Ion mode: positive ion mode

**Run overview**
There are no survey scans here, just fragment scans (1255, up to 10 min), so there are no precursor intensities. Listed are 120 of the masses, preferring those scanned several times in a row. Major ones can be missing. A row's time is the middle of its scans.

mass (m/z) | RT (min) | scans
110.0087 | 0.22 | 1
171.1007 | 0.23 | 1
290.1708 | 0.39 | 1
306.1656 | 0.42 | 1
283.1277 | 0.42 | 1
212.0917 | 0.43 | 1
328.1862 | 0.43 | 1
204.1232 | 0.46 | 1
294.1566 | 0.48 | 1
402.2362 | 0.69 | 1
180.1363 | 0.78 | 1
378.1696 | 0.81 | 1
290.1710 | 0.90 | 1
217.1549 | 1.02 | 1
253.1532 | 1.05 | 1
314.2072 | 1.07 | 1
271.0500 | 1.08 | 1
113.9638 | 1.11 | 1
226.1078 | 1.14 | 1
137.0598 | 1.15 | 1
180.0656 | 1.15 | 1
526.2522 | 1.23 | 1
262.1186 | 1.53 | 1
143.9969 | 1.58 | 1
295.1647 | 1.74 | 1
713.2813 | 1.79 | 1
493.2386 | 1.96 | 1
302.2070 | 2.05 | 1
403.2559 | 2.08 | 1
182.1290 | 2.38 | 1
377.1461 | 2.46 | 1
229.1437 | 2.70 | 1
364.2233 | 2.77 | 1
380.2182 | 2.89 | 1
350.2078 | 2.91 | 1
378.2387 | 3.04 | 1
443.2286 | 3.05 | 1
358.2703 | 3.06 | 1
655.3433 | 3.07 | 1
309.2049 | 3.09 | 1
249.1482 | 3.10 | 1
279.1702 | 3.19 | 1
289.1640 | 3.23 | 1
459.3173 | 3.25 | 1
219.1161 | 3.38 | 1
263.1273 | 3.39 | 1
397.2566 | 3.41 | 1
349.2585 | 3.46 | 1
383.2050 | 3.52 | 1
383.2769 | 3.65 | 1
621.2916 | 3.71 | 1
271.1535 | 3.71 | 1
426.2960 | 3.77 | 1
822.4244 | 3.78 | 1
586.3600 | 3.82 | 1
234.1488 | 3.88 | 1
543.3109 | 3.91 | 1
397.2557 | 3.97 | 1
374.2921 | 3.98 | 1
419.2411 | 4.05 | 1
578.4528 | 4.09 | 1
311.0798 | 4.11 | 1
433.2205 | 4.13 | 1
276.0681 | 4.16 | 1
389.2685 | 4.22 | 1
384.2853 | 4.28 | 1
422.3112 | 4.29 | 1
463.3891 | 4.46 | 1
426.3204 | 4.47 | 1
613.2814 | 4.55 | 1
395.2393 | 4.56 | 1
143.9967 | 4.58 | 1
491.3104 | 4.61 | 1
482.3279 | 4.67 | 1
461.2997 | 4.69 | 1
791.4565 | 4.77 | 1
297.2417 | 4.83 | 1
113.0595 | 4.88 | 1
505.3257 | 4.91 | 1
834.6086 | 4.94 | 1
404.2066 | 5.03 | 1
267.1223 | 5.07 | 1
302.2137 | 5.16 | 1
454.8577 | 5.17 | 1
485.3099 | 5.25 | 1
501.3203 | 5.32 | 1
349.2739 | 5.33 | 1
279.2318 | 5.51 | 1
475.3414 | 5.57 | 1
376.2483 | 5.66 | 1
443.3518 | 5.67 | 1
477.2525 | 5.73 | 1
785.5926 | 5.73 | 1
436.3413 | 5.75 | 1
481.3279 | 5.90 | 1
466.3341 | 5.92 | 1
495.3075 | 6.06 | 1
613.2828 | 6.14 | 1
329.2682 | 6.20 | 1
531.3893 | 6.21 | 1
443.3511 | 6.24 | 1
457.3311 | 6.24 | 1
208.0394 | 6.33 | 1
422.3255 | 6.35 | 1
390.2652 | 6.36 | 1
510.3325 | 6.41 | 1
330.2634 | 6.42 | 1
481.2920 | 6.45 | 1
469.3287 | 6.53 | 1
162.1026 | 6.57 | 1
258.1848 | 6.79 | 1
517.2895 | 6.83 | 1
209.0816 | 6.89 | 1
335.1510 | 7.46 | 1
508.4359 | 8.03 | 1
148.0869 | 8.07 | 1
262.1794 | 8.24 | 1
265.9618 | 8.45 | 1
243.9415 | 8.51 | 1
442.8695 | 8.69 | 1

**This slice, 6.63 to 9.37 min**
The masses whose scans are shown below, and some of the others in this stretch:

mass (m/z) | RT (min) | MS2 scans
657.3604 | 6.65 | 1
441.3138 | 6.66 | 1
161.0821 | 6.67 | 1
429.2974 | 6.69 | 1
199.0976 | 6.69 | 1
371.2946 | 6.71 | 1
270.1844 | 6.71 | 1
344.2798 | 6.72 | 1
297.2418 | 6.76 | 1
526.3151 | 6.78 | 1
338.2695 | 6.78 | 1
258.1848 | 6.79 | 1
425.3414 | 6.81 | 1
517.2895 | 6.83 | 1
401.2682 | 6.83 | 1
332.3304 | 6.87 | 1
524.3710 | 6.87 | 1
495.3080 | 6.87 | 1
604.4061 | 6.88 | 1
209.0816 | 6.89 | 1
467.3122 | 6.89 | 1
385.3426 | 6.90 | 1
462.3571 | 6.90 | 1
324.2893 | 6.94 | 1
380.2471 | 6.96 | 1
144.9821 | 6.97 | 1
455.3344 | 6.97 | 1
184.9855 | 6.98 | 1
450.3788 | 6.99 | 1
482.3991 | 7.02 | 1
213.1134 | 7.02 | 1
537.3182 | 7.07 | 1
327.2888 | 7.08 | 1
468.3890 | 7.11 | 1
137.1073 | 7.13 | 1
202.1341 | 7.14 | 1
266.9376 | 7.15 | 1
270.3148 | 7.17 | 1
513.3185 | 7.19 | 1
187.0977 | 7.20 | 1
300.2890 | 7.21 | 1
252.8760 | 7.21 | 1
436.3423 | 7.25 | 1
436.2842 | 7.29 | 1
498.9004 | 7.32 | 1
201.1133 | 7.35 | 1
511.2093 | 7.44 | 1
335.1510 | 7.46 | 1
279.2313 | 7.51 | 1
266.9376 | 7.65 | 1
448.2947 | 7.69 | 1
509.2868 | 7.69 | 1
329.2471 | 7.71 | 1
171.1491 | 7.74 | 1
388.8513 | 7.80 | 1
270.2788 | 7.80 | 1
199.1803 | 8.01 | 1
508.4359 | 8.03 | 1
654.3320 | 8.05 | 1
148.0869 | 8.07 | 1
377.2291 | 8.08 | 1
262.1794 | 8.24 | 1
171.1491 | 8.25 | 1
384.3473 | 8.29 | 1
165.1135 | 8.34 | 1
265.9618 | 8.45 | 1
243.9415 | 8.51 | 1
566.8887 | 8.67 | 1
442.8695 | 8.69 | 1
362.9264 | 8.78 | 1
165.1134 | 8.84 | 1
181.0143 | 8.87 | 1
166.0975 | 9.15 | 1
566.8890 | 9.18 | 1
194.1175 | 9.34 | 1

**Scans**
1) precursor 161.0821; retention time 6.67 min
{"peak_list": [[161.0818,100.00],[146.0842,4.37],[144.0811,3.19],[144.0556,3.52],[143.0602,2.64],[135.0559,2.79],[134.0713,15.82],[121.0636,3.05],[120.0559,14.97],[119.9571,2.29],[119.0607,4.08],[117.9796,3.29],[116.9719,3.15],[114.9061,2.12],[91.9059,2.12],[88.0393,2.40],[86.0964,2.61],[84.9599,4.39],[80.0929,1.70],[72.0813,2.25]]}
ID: The ion is C8H9N4+.
Peak assignments: 119.0607 C7H7N2+ (CH2N2 lost) | 120.0559 C6H6N3+ (C2H3N lost) | 121.0636 C6H7N3+• | 134.0713 C7H8N3+ (HCN lost) | 144.0556 C8H6N3+ (NH3 lost) | 161.0818 C8H9N4+ precursor

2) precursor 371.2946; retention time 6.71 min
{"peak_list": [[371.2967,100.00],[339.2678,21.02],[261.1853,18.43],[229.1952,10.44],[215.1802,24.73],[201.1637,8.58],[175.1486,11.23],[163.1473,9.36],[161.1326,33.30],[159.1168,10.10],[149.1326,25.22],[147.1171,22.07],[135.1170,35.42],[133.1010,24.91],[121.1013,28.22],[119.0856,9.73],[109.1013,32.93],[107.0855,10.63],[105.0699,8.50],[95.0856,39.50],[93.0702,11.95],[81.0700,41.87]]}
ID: The ion is C25H39O2+.
Peak assignments: 81.0700 C6H9+ | 93.0702 C7H9+ | 95.0856 C7H11+ | 105.0699 C8H9+ | 107.0855 C8H11+ | 109.1013 C8H13+ | 119.0856 C9H11+ | 121.1013 C9H13+ | 133.1010 C10H13+ | 135.1170 C10H15+ | 147.1171 C11H15+ | 149.1326 C11H17+ | 159.1168 C12H15+ | 161.1326 C12H17+ | 163.1473 C12H19+ | 175.1486 C13H19+ | 201.1637 C15H21+ | 215.1802 C16H23+ | 229.1952 C17H25+ | 261.1853 C17H25O2+ | 339.2678 C24H35O+ (CH4O lost) | 371.2967 C25H39O2+ precursor

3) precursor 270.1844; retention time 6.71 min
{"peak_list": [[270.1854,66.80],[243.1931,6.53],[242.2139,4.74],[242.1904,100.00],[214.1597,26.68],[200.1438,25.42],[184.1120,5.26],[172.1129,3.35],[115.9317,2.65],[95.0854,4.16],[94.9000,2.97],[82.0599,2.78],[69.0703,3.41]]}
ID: C18H24NO+; most likely C18H23NO as [M+H]+. No structure assigned.
Peak assignments: 95.0854 C7H11+ | 184.1120 C13H14N+ (C5H10O lost) | 200.1438 C14H18N+ (C4H6O lost) | 214.1597 C15H20N+ (C3H4O lost) | 242.1904 C17H24N+ (CO lost) | 270.1854 C18H24NO+ precursor

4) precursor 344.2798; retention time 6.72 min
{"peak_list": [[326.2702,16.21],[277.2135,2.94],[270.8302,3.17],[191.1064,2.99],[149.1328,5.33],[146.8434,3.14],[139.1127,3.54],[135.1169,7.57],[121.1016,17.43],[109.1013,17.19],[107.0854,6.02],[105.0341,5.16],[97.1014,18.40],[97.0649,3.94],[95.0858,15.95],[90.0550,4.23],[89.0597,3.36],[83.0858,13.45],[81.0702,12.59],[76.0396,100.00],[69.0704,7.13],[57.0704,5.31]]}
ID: The ion is C19H38NO4+.
Peak assignments: 57.0704 C4H9+ | 69.0704 C5H9+ | 76.0396 C2H6NO2+ | 81.0702 C6H9+ | 83.0858 C6H11+ | 90.0550 C3H8NO2+ | 95.0858 C7H11+ | 97.1014 C7H13+ | 105.0341 C7H5O+ | 107.0854 C8H11+ | 109.1013 C8H13+ | 121.1016 C9H13+ | 135.1169 C10H15+ | 149.1328 C11H17+ | 326.2702 C19H36NO3+ (H2O lost)

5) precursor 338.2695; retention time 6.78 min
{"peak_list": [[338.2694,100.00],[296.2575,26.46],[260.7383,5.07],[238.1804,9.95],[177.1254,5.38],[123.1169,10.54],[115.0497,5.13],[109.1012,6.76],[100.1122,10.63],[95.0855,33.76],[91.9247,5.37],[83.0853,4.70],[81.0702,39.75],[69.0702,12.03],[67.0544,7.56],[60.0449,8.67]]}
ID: The ion is C20H36NO3+.
Peak assignments: 60.0449 C2H6NO+ | 67.0544 C5H7+ | 69.0702 C5H9+ | 81.0702 C6H9+ | 83.0853 C6H11+ | 95.0855 C7H11+ | 100.1122 C6H14N+ | 109.1012 C8H13+ | 123.1169 C9H15+ | 238.1804 C14H24NO2+ | 296.2575 C18H34NO2+ (C2H2O lost) | 338.2694 C20H36NO3+ precursor

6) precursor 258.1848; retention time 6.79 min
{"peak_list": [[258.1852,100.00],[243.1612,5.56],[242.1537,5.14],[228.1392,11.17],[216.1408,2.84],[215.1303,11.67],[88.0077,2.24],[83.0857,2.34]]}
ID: C17H24NO+; most likely C17H23NO as [M+H]+. No structure assigned.
Peak assignments: 83.0857 C6H11+ | 215.1303 C14H17NO+• | 228.1392 C15H18NO+ (C2H6 lost) | 242.1537 C16H20NO+ (CH4 lost) | 243.1612 C16H21NO+• | 258.1852 C17H24NO+ precursor
Possible structures for C17H23NO [M+H]+ (probability): 0.10 2,6-ditert-butyl-1H-quinolin-4-one, CC(C)(C)c1ccc2[nH]c(C(C)(C)C)cc(=O)c2c1 | 0.04 2,8-ditert-butyl-1H-quinolin-4-one, CC(C)(C)c1cc(=O)c2cccc(C(C)(C)C)c2[nH]1 | 0.86 not listed

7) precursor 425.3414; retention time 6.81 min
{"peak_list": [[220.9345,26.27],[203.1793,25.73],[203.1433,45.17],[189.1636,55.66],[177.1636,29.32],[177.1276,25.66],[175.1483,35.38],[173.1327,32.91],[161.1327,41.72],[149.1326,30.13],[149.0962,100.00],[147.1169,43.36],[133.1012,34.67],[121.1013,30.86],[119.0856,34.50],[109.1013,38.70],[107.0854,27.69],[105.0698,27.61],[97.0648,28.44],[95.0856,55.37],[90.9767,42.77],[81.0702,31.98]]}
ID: The ion is C29H45O2+.
Peak assignments: 81.0702 C6H9+ | 95.0856 C7H11+ | 97.0648 C6H9O+ | 105.0698 C8H9+ | 107.0854 C8H11+ | 109.1013 C8H13+ | 119.0856 C9H11+ | 121.1013 C9H13+ | 133.1012 C10H13+ | 147.1169 C11H15+ | 149.0962 C10H13O+ | 149.1326 C11H17+ | 161.1327 C12H17+ | 173.1327 C13H17+ | 175.1483 C13H19+ | 177.1276 C12H17O+ | 177.1636 C13H21+ | 189.1636 C14H21+ | 203.1433 C14H19O+ | 203.1793 C15H23+

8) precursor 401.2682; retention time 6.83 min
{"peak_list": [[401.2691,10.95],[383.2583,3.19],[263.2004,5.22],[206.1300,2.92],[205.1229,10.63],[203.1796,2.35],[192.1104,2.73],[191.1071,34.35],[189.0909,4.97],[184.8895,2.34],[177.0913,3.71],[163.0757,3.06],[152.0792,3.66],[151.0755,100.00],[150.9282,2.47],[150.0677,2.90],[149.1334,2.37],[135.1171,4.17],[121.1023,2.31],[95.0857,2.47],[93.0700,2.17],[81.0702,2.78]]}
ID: The ion is C25H37O4+.
Peak assignments: 135.1171 C10H15+ | 151.0755 C9H11O2+ | 189.0909 C12H13O2+ | 191.1071 C12H15O2+ | 205.1229 C13H17O2+ | 263.2004 C17H27O2+ | 401.2691 C25H37O4+ precursor

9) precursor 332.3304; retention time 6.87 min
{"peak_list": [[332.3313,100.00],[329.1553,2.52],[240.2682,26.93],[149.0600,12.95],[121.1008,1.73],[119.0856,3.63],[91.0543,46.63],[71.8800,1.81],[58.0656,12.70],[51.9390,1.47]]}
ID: [M]+ of C23H42N: Benzyl-dimethyl-tetradecylammonium, CCCCCCCCCCCCCC[N+](C)(C)Cc1ccccc1, or an isomer much like it.
Peak assignments: 58.0656 C3H8N+ | 91.0543 C7H7+ | 119.0856 C9H11+ | 240.2682 C16H34N+ (C7H8 lost) | 332.3313 C23H42N+ precursor

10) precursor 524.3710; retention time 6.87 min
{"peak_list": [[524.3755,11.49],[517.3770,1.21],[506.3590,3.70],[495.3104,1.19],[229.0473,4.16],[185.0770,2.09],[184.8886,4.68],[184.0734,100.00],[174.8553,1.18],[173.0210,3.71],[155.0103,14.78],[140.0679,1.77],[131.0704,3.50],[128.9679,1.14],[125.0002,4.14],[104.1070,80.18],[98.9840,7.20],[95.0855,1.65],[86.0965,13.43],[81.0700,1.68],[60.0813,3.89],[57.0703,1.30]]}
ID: [M+H]+ of LPC 18:0, C26H54NO7P (rule-based lipid annotation).
Peak assignments: 86.0965 C5H12N+ | 98.9840 H4O4P+ | 104.1070 C5H14NO+ | 125.0002 C2H6O4P+ | 155.0103 C3H8O5P+ | 184.0734 C5H15NO4P+ | 229.0473 C6H14O7P+ | 524.3755 C26H55NO7P+ precursor

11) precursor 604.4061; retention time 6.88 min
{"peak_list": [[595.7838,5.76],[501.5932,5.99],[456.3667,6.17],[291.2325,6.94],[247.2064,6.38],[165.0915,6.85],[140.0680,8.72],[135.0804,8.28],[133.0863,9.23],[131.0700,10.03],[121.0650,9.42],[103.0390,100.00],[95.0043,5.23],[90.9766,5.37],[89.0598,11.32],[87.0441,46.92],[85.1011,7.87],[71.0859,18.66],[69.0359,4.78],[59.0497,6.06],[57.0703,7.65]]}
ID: C31H58NO10+; most likely C31H54O10 as [M+NH4]+. No structure assigned.
Peak assignments: 57.0703 C4H9+ | 59.0497 C3H7O+ | 71.0859 C5H11+ | 85.1011 C6H13+ | 87.0441 C4H7O2+ | 89.0598 C4H9O2+ | 103.0390 C4H7O3+ | 121.0650 C8H9O+ | 131.0700 C6H11O3+ | 133.0863 C6H13O3+ | 135.0804 C9H11O+ | 165.0915 C10H13O2+ | 247.2064 C17H27O+ | 291.2325 C19H31O2+ | 456.3667 C26H50NO5+
Possible structures for C31H54O10 [M+NH4]+ (probability): 0.50 CCCCCCCCCc1ccc(OCCOCCOCCOCCOCCOCCOCCOCC(=O)O)cc1 | 0.07 CCC(C)CCC(CC)c1ccc(OCCOCCOCCOCCOCCOCCOCCOCC(=O)O)cc1 | 0.43 not listed

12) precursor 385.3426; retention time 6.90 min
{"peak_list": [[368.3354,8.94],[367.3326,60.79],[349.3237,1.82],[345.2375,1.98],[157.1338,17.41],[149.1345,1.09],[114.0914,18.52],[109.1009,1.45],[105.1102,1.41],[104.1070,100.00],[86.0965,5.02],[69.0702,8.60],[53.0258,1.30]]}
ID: C22H45N2O3+; most likely C22H44N2O3 as [M+H]+. No structure assigned. Likely class: Carboxylic acids and derivatives.
Peak assignments: 69.0702 C5H9+ | 86.0965 C5H12N+ | 104.1070 C5H14NO+ | 114.0914 C6H12NO+ | 157.1338 C8H17N2O+ | 367.3326 C22H43N2O2+ (H2O lost)

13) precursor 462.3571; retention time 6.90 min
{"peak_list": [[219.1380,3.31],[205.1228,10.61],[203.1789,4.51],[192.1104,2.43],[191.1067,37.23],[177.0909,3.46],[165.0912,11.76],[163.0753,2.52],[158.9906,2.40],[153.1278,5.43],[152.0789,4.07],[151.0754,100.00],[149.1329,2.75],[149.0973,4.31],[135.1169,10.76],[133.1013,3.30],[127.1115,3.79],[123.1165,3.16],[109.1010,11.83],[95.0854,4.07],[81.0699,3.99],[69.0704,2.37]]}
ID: C28H48NO4+; most likely C28H44O4 as [M+NH4]+. No structure assigned.
Peak assignments: 95.0854 C7H11+ | 109.1010 C8H13+ | 135.1169 C10H15+ | 151.0754 C9H11O2+ | 153.1278 C10H17O+ | 165.0912 C10H13O2+ | 191.1067 C12H15O2+ | 203.1789 C15H23+ | 205.1228 C13H17O2+

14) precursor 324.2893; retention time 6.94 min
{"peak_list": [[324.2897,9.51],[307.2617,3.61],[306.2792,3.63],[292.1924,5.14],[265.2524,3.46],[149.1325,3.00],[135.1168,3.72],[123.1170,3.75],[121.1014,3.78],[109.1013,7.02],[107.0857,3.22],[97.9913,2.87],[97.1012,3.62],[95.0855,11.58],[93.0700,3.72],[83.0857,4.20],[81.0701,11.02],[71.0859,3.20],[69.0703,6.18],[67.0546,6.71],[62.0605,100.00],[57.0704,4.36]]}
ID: Lipid NAE 18:2 (C20H37NO2, [M+H]+); chains and positions are not fixed.
Peak assignments: 57.0704 C4H9+ | 62.0605 C2H8NO+ | 67.0546 C5H7+ | 69.0703 C5H9+ | 81.0701 C6H9+ | 83.0857 C6H11+ | 95.0855 C7H11+ | 109.1013 C8H13+ | 324.2897 C20H38NO2+ precursor

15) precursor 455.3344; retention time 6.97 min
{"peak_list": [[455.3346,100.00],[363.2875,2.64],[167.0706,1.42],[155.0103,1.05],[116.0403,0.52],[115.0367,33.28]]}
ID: C24H48NaO6+; most likely C24H48O6 as [M+Na]+. No structure assigned.
Peak assignments: 115.0367 C3H8NaO3+ | 167.0706 C9H11O3+ | 363.2875 C21H40NaO3+ (C3H8O3 lost) | 455.3346 C24H48NaO6+ precursor

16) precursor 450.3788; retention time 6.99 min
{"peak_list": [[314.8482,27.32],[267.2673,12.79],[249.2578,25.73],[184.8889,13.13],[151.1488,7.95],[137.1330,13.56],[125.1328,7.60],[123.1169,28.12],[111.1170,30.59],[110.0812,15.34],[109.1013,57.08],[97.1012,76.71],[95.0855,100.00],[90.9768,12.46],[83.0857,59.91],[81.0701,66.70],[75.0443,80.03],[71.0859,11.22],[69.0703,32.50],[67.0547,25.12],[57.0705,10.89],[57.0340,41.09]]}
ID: Elutes with scan 15, and the two masses fit one molecule, C24H48O6, as [M+Na]+ there and [M+NH4]+ here. That would make the ion C24H52NO6+.
Peak assignments: 57.0340 C3H5O+ | 57.0705 C4H9+ | 67.0547 C5H7+ | 69.0703 C5H9+ | 71.0859 C5H11+ | 75.0443 C3H7O2+ | 81.0701 C6H9+ | 83.0857 C6H11+ | 95.0855 C7H11+ | 97.1012 C7H13+ | 109.1013 C8H13+ | 111.1170 C8H15+ | 123.1169 C9H15+ | 125.1328 C9H17+ | 137.1330 C10H17+ | 151.1488 C11H19+

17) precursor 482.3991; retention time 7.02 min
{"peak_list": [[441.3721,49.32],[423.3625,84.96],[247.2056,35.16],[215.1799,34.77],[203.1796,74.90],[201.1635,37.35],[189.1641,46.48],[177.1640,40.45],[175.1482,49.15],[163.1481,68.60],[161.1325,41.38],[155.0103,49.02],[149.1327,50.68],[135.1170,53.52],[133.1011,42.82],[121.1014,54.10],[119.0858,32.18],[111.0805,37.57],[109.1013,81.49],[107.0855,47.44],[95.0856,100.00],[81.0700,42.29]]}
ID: The ion is C32H52NO2+. Another ion of the same compound would help confirm this.
Peak assignments: 81.0700 C6H9+ | 95.0856 C7H11+ | 107.0855 C8H11+ | 109.1013 C8H13+ | 111.0805 C7H11O+ | 119.0858 C9H11+ | 121.1014 C9H13+ | 133.1011 C10H13+ | 135.1170 C10H15+ | 149.1327 C11H17+ | 161.1325 C12H17+ | 163.1481 C12H19+ | 175.1482 C13H19+ | 177.1640 C13H21+ | 189.1641 C14H21+ | 201.1635 C15H21+ | 203.1796 C15H23+ | 215.1799 C16H23+ | 247.2056 C17H27O+ | 423.3625 C30H47O+ (C2H5NO lost) | 441.3721 C30H49O2+ (C2H3N lost)

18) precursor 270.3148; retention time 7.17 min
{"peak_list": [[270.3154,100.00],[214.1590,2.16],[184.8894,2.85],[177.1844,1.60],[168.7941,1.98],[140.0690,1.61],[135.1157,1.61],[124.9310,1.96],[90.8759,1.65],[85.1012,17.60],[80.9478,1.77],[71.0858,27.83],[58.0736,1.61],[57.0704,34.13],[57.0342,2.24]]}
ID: The ion is C18H40N+.
Peak assignments: 57.0704 C4H9+ | 71.0858 C5H11+ | 85.1012 C6H13+ | 270.3154 C18H40N+ precursor

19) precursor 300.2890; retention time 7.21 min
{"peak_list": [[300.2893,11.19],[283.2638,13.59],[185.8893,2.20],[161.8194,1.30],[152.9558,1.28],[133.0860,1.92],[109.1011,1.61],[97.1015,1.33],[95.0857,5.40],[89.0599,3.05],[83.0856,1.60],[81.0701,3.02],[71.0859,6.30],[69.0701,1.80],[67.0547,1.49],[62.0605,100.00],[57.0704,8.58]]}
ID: Neutral formula C18H37NO2 ([M+H]+); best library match Palmitoylethanolamide, SMILES C(CCCCCCCCCCCCC)CC(=O)NCCO. Shorthand NAE 16:0. Chain, branch and double-bond positions are not determined.
Peak assignments: 57.0704 C4H9+ | 62.0605 C2H8NO+ | 67.0547 C5H7+ | 69.0701 C5H9+ | 71.0859 C5H11+ | 81.0701 C6H9+ | 83.0856 C6H11+ | 95.0857 C7H11+ | 97.1015 C7H13+ | 109.1011 C8H13+ | 283.2638 C18H35O2+ (NH3 lost) | 300.2893 C18H38NO2+ precursor

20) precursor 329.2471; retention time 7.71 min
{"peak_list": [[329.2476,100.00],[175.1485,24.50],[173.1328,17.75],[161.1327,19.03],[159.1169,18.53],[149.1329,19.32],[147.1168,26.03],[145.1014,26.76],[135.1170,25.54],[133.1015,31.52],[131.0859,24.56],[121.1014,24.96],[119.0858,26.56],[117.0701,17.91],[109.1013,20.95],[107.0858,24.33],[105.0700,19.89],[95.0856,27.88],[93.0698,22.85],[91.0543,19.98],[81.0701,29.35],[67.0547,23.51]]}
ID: The ion is C22H33O2+.
Peak assignments: 67.0547 C5H7+ | 81.0701 C6H9+ | 91.0543 C7H7+ | 93.0698 C7H9+ | 95.0856 C7H11+ | 105.0700 C8H9+ | 107.0858 C8H11+ | 109.1013 C8H13+ | 117.0701 C9H9+ | 119.0858 C9H11+ | 121.1014 C9H13+ | 131.0859 C10H11+ | 133.1015 C10H13+ | 135.1170 C10H15+ | 145.1014 C11H13+ | 147.1168 C11H15+ | 149.1329 C11H17+ | 159.1169 C12H15+ | 161.1327 C12H17+ | 173.1328 C13H17+ | 175.1485 C13H19+ | 329.2476 C22H33O2+ precursor

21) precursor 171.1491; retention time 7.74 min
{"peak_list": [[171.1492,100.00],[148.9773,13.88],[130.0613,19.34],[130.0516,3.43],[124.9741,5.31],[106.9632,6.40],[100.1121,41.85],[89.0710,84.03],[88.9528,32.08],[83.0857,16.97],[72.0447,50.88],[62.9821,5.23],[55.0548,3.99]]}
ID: C9H19N2O+; most likely C9H18N2O as [M+H]+. No structure assigned.
Peak assignments: 55.0548 C4H7+ | 72.0447 C3H6NO+ (C6H13N lost) | 83.0857 C6H11+ (C3H8N2O lost) | 89.0710 C3H9N2O+ (C6H10 lost) | 100.1121 C6H14N+ (C3H5NO lost) | 171.1492 C9H19N2O+ precursor

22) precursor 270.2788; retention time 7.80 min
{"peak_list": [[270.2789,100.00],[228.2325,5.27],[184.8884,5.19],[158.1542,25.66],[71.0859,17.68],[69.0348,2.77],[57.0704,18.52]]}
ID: C17H36NO+; most likely C17H35NO as [M+H]+. No structure assigned.
Peak assignments: 57.0704 C4H9+ | 71.0859 C5H11+ | 158.1542 C9H20NO+ | 228.2325 C14H30NO+ (C3H6 lost) | 270.2789 C17H36NO+ precursor
Possible structures for C17H35NO [M+H]+ (probability): 0.21 N,N-bis(2-ethylhexyl)formamide, CCCCC(CC)CN(C=O)CC(CC)CCCC | 0.06 N,N-dioctylformamide, CCCCCCCCN(C=O)CCCCCCCC | 0.04 N-octylnonanamide, CCCCCCCCNC(=O)CCCCCCCC | 0.69 not listed

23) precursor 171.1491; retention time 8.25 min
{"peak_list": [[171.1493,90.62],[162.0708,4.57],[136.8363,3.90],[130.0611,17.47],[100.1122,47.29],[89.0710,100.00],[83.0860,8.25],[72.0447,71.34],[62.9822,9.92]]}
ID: C9H19N2O+; most likely C9H18N2O as [M+H]+. No structure assigned.
Peak assignments: 72.0447 C3H6NO+ (C6H13N lost) | 83.0860 C6H11+ (C3H8N2O lost) | 89.0710 C3H9N2O+ (C6H10 lost) | 100.1122 C6H14N+ (C3H5NO lost) | 171.1493 C9H19N2O+ precursor

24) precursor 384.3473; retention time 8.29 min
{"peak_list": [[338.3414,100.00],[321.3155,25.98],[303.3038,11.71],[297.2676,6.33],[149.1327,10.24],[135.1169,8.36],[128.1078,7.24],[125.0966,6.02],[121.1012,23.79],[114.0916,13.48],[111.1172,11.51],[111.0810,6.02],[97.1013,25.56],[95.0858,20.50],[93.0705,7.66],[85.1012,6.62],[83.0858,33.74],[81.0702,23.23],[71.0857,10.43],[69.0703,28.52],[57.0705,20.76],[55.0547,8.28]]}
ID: C23H46NO3+; most likely C23H45NO3 as [M+H]+. No structure assigned.
Peak assignments: 55.0547 C4H7+ | 57.0705 C4H9+ | 69.0703 C5H9+ | 71.0857 C5H11+ | 81.0702 C6H9+ | 83.0858 C6H11+ | 85.1012 C6H13+ | 93.0705 C7H9+ | 95.0858 C7H11+ | 97.1013 C7H13+ | 111.0810 C7H11O+ | 111.1172 C8H15+ | 114.0916 C6H12NO+ | 121.1012 C9H13+ | 125.0966 C8H13O+ | 128.1078 C7H14NO+ | 135.1169 C10H15+ | 149.1327 C11H17+ | 303.3038 C22H39+ | 321.3155 C22H41O+ (CH5NO2 lost) | 338.3414 C22H44NO+ (CH2O2 lost)

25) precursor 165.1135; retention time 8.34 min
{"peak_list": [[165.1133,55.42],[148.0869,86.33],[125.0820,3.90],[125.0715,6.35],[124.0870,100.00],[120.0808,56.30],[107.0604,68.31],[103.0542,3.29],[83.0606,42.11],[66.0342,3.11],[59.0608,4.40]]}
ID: The ion is C8H13N4+.
Peak assignments: 59.0608 C2H7N2+ | 83.0606 C4H7N2+ (C4H6N2 lost) | 107.0604 C6H7N2+ (C2H6N2 lost) | 124.0870 C6H10N3+ (C2H3N lost) | 148.0869 C8H10N3+ (NH3 lost) | 165.1133 C8H13N4+ precursor

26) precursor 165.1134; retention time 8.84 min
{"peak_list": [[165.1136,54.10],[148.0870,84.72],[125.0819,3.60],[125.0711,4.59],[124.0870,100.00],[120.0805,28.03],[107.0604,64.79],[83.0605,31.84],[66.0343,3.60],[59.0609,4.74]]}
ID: The ion is C8H13N4+.
Peak assignments: 59.0609 C2H7N2+ | 83.0605 C4H7N2+ (C4H6N2 lost) | 107.0604 C6H7N2+ (C2H6N2 lost) | 124.0870 C6H10N3+ (C2H3N lost) | 148.0870 C8H10N3+ (NH3 lost) | 165.1136 C8H13N4+ precursor

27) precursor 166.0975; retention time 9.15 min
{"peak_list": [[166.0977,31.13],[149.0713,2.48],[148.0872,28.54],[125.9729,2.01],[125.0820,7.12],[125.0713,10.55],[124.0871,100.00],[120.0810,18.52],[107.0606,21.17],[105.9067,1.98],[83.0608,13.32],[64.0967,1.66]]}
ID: C8H12N3O+; most likely C8H11N3O as [M+H]+. No structure assigned.
Peak assignments: 83.0608 C4H7N2+ (C4H5NO lost) | 107.0606 C6H7N2+ (C2H5NO lost) | 124.0871 C6H10N3+ (C2H2O lost) | 125.0713 C6H9N2O+ (C2H3N lost) | 148.0872 C8H10N3+ (H2O lost) | 166.0977 C8H12N3O+ precursor

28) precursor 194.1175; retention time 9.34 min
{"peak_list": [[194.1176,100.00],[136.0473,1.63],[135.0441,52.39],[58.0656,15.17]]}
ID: C11H16NO2+; most likely C11H15NO2 as [M+H]+. No structure assigned.
Peak assignments: 58.0656 C3H8N+ | 135.0441 C8H7O2+ (C3H9N lost) | 194.1176 C11H16NO2+ precursor
Possible structures for C11H15NO2 [M+H]+ (probability): 0.10 1,3-Benzodioxolylbutanamine, CCC(N)Cc1ccc2c(c1)OCO2 | 0.05 CNC(C)Cc1cccc(C(=O)O)c1 (in silico) | 0.05 3-[[ethyl(methyl)amino]methyl]benzoic acid, CCN(C)Cc1cccc(C(=O)O)c1 | 0.80 not listed

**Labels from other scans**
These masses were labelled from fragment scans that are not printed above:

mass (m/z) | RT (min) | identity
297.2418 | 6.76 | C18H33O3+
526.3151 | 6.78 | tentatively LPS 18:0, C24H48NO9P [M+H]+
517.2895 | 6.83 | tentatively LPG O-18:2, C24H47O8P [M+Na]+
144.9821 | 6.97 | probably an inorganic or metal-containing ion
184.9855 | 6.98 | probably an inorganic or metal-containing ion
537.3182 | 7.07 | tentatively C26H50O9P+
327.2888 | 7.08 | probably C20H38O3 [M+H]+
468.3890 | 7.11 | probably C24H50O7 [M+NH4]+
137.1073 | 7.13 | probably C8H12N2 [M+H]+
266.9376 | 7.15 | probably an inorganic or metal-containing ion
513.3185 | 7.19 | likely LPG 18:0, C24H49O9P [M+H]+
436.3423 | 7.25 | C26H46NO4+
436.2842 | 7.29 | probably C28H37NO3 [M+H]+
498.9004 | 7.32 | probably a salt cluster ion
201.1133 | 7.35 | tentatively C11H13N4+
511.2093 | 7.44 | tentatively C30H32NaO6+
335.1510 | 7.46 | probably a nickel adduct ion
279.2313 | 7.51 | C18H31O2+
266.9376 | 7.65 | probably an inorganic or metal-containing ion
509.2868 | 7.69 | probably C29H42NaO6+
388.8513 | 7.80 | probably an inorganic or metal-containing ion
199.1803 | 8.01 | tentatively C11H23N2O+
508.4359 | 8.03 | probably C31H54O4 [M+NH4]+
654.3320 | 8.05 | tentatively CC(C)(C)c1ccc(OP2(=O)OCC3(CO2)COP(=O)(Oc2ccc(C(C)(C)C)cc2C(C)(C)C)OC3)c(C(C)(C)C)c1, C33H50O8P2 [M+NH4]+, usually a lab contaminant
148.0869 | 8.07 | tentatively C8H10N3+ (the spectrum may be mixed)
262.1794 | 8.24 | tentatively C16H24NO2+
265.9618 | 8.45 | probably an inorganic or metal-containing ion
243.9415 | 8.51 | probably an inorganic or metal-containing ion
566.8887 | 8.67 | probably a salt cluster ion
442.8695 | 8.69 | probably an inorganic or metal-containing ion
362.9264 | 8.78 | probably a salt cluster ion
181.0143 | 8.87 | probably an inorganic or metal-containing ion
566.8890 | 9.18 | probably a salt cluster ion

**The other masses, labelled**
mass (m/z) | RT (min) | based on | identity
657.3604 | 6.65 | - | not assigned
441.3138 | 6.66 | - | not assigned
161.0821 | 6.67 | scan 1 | C8H9N4+
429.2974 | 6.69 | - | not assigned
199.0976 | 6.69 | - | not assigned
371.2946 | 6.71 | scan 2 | C25H39O2+
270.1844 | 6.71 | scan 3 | probably C18H23NO [M+H]+
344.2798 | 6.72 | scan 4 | C19H38NO4+
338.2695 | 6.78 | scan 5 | C20H36NO3+
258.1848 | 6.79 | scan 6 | probably C17H23NO [M+H]+
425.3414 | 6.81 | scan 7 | C29H45O2+
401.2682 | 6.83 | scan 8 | C25H37O4+
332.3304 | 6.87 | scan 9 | Benzyl-dimethyl-tetradecylammonium or an isomer, C23H42N [M]+, usually a lab contaminant
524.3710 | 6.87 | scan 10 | LPC 18:0, C26H54NO7P [M+H]+
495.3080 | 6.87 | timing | probably [M+H]+ of the molecule that gives 517.2895 (tentatively LPG O-18:2)
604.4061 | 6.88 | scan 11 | probably C31H54O10 [M+NH4]+
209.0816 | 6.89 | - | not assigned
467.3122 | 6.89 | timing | probably [M+Na]+ of the molecule that gives 462.3571 (C28H44O4)
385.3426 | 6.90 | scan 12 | probably C22H44N2O3 [M+H]+
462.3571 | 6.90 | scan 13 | probably C28H44O4 [M+NH4]+
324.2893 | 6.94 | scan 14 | NAE 18:2, C20H37NO2 [M+H]+
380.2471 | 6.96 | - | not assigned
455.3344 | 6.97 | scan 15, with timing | probably [M+Na]+ of the molecule that gives 450.3788 (C24H48O6)
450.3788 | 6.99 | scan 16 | probably C24H48O6 [M+NH4]+
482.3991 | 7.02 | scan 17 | probably C32H52NO2+
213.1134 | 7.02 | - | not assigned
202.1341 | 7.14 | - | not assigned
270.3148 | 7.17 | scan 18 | C18H40N+
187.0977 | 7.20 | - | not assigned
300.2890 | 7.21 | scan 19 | putatively Palmitoylethanolamide or an isomer, C18H37NO2 [M+H]+
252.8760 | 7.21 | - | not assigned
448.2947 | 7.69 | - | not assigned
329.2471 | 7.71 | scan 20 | C22H33O2+
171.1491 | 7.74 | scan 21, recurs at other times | probably C9H18N2O [M+H]+ (perhaps background, or a peak's tail)
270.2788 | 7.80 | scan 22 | probably C17H35NO [M+H]+
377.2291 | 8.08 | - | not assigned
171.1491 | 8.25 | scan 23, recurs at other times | probably C9H18N2O [M+H]+ (perhaps background, or a peak's tail)
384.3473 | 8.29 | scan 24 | probably C23H45NO3 [M+H]+
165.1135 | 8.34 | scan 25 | C8H13N4+
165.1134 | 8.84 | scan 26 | C8H13N4+
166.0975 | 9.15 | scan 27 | probably C8H11N3O [M+H]+
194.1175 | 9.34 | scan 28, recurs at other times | probably C11H15NO2 [M+H]+ (perhaps background, or a peak's tail)

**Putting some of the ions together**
- At 6.83 min, 2 masses probably come from one molecule, tentatively LPG O-18:2 (C24H47O8P): 517.2895 [M+Na]+ and 495.3080 [M+H]+.
- At 6.90 min, 2 masses probably come from one molecule, C28H44O4: 462.3571 [M+NH4]+ and 467.3122 [M+Na]+.
- At 6.99 min, 2 masses probably come from one molecule, C24H48O6: 450.3788 [M+NH4]+ and 455.3344 [M+Na]+.